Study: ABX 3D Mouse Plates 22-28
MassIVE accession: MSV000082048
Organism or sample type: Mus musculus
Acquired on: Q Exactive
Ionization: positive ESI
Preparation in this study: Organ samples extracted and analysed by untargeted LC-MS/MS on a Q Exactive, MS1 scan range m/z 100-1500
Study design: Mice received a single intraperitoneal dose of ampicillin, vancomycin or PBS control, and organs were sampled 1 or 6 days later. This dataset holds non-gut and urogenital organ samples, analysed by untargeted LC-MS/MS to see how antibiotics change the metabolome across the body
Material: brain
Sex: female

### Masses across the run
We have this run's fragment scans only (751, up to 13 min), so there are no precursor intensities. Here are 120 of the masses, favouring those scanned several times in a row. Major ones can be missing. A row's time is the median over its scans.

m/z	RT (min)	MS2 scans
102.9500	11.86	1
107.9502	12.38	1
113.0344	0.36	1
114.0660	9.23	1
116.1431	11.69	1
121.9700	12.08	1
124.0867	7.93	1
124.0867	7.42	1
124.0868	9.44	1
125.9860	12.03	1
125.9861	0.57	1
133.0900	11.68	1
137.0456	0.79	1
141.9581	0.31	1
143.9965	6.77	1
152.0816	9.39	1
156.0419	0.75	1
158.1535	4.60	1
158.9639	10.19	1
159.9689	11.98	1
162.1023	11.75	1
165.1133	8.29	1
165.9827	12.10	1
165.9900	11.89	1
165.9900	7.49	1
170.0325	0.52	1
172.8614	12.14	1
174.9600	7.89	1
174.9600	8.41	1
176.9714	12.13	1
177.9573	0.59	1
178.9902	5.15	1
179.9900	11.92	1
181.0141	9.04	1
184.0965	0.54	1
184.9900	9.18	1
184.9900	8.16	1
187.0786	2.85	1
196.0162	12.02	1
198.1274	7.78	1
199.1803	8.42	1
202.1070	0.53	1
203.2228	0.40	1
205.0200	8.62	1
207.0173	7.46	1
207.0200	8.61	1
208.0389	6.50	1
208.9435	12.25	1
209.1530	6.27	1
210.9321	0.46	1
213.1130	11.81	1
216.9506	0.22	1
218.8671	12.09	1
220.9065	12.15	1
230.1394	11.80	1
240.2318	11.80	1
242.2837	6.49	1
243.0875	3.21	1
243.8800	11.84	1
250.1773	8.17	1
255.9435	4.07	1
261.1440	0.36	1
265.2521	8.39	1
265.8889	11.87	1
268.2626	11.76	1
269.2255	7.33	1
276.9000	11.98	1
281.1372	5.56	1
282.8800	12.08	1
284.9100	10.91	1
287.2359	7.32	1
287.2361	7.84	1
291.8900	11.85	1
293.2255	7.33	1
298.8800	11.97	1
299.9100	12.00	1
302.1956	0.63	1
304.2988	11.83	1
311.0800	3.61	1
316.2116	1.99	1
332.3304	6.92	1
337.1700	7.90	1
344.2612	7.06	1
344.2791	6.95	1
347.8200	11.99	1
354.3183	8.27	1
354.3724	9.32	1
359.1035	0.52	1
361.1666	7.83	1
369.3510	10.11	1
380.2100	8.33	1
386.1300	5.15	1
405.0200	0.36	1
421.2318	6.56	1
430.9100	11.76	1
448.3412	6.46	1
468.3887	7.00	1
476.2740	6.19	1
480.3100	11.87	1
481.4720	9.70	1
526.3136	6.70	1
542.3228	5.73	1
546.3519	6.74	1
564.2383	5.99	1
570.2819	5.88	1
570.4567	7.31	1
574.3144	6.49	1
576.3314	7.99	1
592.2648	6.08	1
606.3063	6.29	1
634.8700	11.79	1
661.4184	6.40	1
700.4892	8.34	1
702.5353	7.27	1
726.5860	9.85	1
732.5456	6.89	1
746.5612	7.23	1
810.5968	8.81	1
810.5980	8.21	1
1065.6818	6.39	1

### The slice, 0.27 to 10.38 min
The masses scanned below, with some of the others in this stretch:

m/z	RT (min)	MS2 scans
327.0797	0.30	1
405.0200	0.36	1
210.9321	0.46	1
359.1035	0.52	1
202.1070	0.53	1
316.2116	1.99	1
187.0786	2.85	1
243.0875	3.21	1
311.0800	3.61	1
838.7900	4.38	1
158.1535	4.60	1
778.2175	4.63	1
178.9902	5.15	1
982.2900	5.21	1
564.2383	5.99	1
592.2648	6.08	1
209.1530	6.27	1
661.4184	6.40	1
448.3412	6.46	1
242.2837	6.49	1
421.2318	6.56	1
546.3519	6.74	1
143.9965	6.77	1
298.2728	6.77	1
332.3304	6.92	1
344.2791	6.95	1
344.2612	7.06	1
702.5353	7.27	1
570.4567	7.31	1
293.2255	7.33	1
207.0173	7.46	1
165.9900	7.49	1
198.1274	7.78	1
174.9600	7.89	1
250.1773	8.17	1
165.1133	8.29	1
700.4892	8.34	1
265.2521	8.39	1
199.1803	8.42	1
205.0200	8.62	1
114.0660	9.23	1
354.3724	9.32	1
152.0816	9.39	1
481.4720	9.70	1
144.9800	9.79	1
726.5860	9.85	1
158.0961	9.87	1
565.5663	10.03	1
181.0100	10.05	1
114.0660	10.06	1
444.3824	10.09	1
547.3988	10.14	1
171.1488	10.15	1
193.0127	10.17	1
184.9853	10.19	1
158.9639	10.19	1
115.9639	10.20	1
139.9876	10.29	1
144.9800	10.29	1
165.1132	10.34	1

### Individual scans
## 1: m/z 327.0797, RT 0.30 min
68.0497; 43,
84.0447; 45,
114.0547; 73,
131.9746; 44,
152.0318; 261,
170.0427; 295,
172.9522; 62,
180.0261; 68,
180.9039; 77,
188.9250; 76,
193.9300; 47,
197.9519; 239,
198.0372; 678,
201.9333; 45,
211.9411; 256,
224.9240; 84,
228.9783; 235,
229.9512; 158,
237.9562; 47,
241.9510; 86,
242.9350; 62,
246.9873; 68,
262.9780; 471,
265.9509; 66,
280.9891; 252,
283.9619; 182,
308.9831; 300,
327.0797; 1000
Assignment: Precursor loses C5H7NO3 to 198.0372. Fragments: 198.0372 C6H9NNaO5+, 170.0427 C5H9NNaO4+, 152.0318 C5H7NNaO3+. C11H16N2NaO8+; most likely C11H16N2O8 as [M+Na]+. No structure assigned.

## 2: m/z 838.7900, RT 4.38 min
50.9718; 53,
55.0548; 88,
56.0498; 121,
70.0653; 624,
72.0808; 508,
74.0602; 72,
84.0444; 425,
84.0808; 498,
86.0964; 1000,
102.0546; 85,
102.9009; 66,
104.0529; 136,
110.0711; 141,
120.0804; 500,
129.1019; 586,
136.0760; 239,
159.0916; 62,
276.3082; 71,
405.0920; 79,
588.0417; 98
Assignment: Low-mass fragments fit 129.1019 C6H13N2O+, 120.0804 C8H10N+, 86.0964 C5H12N+, 72.0808 C4H10N+, 70.0653 C4H8N+. Commonly read as 120.0804 (phenylalanine immonium), 86.0964 (leucine or isoleucine immonium), 70.0653 (proline immonium), though other structures fit.

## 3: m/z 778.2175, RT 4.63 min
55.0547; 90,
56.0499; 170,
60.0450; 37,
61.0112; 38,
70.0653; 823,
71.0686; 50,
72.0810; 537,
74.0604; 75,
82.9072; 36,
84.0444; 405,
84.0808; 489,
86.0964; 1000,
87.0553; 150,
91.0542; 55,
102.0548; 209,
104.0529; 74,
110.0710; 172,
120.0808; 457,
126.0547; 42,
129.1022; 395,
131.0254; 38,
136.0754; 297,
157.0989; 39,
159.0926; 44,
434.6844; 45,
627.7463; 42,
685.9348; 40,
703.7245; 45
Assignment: Low-mass fragments fit 120.0808 C8H10N+, 86.0964 C5H12N+, 84.0808 C5H10N+, 72.0810 C4H10N+, 70.0653 C4H8N+. Commonly read as 120.0808 (phenylalanine immonium), 86.0964 (leucine or isoleucine immonium), 84.0808 (lysine or pipecolate immonium), though other structures fit.

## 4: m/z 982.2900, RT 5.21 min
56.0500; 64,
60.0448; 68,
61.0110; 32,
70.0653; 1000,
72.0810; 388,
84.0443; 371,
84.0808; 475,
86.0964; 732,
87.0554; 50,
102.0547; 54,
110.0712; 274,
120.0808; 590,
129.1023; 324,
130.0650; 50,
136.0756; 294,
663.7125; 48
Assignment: Low-mass fragments fit 120.0808 C8H10N+, 86.0964 C5H12N+, 84.0808 C5H10N+, 72.0810 C4H10N+, 70.0653 C4H8N+. Commonly read as 120.0808 (phenylalanine immonium), 86.0964 (leucine or isoleucine immonium), 84.0808 (lysine or pipecolate immonium), though other structures fit.

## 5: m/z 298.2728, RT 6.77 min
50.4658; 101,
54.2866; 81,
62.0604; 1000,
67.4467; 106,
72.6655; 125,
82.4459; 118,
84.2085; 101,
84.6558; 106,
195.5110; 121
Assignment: Composition C18H36NO2+; not identified further. This scan alone may not settle the call.

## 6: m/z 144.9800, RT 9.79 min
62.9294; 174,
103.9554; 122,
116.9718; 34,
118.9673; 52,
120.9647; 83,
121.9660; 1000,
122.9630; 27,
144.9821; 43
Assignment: Reads as inorganic or metal-containing ion.

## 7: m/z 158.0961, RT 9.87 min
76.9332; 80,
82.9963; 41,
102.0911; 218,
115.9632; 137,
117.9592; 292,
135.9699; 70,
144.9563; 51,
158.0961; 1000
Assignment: Reads as inorganic or metal-containing ion. This scan alone may not settle the call.

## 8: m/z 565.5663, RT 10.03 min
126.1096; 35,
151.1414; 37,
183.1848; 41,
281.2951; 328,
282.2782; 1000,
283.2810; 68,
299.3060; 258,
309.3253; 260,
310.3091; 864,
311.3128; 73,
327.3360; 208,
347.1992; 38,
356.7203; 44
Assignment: Fragment formulas: 327.3360 C20H43N2O+, 310.3091 C20H40NO+, 309.3253 C20H41N2+, 299.3060 C18H39N2O+, 282.2782 C18H36NO+, 281.2951 C18H37N2+. Likely N-[2-(hexadecanoylamino)ethyl]octadecanamide, CCCCCCCCCCCCCCCCCC(=O)NCCNC(=O)CCCCCCCCCCCCCCC or a close isomer (C36H72N2O2, [M+H]+).

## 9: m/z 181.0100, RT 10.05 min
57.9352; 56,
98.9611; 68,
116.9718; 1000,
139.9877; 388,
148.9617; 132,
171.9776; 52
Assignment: Reads as inorganic or metal-containing ion.

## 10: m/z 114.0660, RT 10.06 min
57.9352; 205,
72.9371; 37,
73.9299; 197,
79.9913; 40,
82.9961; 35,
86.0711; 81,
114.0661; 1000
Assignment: Precursor loses CO to 86.0711. Tentative composition C4H8N3O+.

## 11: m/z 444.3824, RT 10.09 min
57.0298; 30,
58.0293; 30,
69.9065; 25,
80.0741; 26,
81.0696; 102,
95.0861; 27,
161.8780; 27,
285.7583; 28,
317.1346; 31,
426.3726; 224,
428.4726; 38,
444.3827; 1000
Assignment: Precursor loses H2O to 426.3726. Composition C29H50NO2+; not identified further. This scan alone may not settle the call.
Possible structures for C29H49NO2 [M+H]+ (probability):
COC1CCC2(C)C3CCC4(C)C(C(C)CCCC(C)C)CCC4C3CC(C#N)C2(O)C1 18%
CCC1CCCCN1C(=O)C1CCC2C3CCC4CC(C)(O)CCC4(CC)C3CCC12C 3%
not listed 79%

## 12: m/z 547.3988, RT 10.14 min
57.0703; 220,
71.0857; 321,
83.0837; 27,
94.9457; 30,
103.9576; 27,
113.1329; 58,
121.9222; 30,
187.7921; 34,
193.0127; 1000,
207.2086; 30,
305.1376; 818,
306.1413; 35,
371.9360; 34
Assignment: Fragment formulas: 305.1376 C17H21O5+, 193.0127 C9H5O5+, 113.1329 C8H17+, 71.0857 C5H11+, 57.0703 C4H9+. C33H55O6+; most likely C33H54O6 as [M+H]+. No structure assigned.

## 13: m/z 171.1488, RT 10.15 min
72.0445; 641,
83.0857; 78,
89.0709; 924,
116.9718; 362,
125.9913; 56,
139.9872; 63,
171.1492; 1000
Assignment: Fragment formulas: 89.0709 C3H9N2O+, 83.0857 C6H11+, 72.0445 C3H6NO+. Tentatively 3-Cyclohexyl-1,1-dimethylurea, CN(C)C(=O)NC1CCCCC1 (C9H18N2O, [M+H]+).
Possible structures for C9H18N2O [M+H]+ (probability):
3-Cyclohexyl-1,1-dimethylurea, CN(C)C(=O)NC1CCCCC1 57%
not listed 43%

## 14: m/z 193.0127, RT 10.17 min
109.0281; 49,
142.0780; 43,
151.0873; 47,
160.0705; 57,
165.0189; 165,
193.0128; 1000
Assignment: Precursor loses CO to 165.0189. C9H5O5+; most likely C9H4O5 as [M+H]+. No structure assigned. This scan alone may not settle the call.
Possible structures for C9H4O5 [M+H]+ (probability):
Trimellitic anhydride, O=C(O)c1ccc2c(c1)C(=O)OC2=O 41%
3H-furo[3,4-f][1,2]benzodioxole-5,7-dione, O=C1OC(=O)c2cc3c(cc21)COO3 20%
2-hydroxy-5,6-dioxo-1-benzofuran-3-carbaldehyde, O=Cc1c(O)oc2c1=CC(=O)C(=O)C=2 5%
not listed 34%

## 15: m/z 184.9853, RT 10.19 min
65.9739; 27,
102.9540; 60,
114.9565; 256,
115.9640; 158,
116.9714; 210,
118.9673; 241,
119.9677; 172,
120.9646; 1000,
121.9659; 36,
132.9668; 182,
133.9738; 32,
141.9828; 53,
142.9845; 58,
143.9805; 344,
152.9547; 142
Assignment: Reads as inorganic or metal-containing ion.

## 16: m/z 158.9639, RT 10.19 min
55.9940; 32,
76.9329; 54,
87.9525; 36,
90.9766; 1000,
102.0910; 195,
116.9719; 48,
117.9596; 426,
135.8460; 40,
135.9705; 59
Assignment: Reads as salt cluster ion.

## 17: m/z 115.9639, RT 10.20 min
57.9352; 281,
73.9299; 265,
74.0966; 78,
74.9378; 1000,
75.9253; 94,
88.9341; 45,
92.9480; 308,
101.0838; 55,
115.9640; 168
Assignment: Reads as inorganic or metal-containing ion.

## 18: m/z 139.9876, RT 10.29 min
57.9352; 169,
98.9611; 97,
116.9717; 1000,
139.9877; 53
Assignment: Reads as inorganic or metal-containing ion.

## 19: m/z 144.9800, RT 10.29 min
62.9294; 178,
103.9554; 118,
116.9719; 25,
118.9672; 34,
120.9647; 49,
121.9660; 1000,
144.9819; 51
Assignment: Reads as inorganic or metal-containing ion.

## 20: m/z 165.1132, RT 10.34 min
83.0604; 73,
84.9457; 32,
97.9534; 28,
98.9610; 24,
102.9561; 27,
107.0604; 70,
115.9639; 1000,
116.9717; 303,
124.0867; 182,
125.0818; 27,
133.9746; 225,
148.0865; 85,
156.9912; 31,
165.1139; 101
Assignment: Tentative composition C8H13N4+. This scan alone may not settle the call. Some main peaks are unassigned, so the spectrum may be mixed.

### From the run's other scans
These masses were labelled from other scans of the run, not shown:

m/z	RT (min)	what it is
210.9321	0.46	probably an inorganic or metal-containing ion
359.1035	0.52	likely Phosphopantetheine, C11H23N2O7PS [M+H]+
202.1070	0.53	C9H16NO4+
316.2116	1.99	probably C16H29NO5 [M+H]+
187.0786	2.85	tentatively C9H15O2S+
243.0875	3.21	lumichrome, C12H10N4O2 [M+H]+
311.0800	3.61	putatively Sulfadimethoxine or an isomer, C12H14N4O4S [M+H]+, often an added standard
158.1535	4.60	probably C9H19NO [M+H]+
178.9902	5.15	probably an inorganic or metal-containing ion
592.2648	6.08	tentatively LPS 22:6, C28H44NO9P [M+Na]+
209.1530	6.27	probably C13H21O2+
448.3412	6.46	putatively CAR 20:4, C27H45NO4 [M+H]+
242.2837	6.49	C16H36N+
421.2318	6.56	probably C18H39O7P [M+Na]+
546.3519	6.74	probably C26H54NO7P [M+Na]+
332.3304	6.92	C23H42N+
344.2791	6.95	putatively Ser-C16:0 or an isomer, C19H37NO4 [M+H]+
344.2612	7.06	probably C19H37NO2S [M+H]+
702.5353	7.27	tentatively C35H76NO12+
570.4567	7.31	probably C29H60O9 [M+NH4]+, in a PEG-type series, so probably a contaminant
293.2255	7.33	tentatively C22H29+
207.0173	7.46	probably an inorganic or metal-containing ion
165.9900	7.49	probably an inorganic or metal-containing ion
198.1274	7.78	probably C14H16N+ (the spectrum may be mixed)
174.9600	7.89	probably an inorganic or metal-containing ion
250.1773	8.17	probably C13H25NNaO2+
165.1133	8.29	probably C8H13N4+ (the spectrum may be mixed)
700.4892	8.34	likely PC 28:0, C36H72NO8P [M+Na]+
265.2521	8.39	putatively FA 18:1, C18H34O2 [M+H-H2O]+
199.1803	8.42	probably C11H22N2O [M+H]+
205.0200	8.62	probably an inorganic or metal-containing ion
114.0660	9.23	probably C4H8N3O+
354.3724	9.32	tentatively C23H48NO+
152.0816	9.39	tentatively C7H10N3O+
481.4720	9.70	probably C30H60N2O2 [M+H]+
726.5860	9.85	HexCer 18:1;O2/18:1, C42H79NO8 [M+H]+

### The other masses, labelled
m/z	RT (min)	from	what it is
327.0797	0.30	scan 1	probably C11H16N2O8 [M+Na]+
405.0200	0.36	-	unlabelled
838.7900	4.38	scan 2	unlabelled
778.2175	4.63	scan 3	unlabelled
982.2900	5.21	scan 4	unlabelled
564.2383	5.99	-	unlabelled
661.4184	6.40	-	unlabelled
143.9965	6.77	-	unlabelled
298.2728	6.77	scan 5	probably C18H36NO2+
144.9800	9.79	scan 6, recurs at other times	probably an inorganic or metal-containing ion (perhaps background, or a peak's tail)
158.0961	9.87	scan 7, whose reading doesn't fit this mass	unlabelled
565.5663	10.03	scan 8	likely N-[2-(hexadecanoylamino)ethyl]octadecanamide or an isomer, C36H72N2O2 [M+H]+, usually a lab contaminant
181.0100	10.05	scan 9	probably an inorganic or metal-containing ion
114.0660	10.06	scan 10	tentatively C4H8N3O+
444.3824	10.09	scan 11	probably C29H50NO2+
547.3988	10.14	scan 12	probably C33H54O6 [M+H]+
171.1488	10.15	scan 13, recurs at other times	tentatively 3-Cyclohexyl-1,1-dimethylurea, C9H18N2O [M+H]+ (perhaps background, or a peak's tail)
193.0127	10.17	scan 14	probably C9H4O5 [M+H]+
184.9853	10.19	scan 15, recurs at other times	probably an inorganic or metal-containing ion (perhaps background, or a peak's tail)
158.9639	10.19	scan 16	probably a salt cluster ion
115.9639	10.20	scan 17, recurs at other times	probably an inorganic or metal-containing ion (perhaps background, or a peak's tail)
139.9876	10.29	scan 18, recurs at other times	probably an inorganic or metal-containing ion (perhaps background, or a peak's tail)
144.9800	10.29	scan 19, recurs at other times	probably an inorganic or metal-containing ion (perhaps background, or a peak's tail)
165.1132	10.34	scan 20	tentatively C8H13N4+ (the spectrum may be mixed)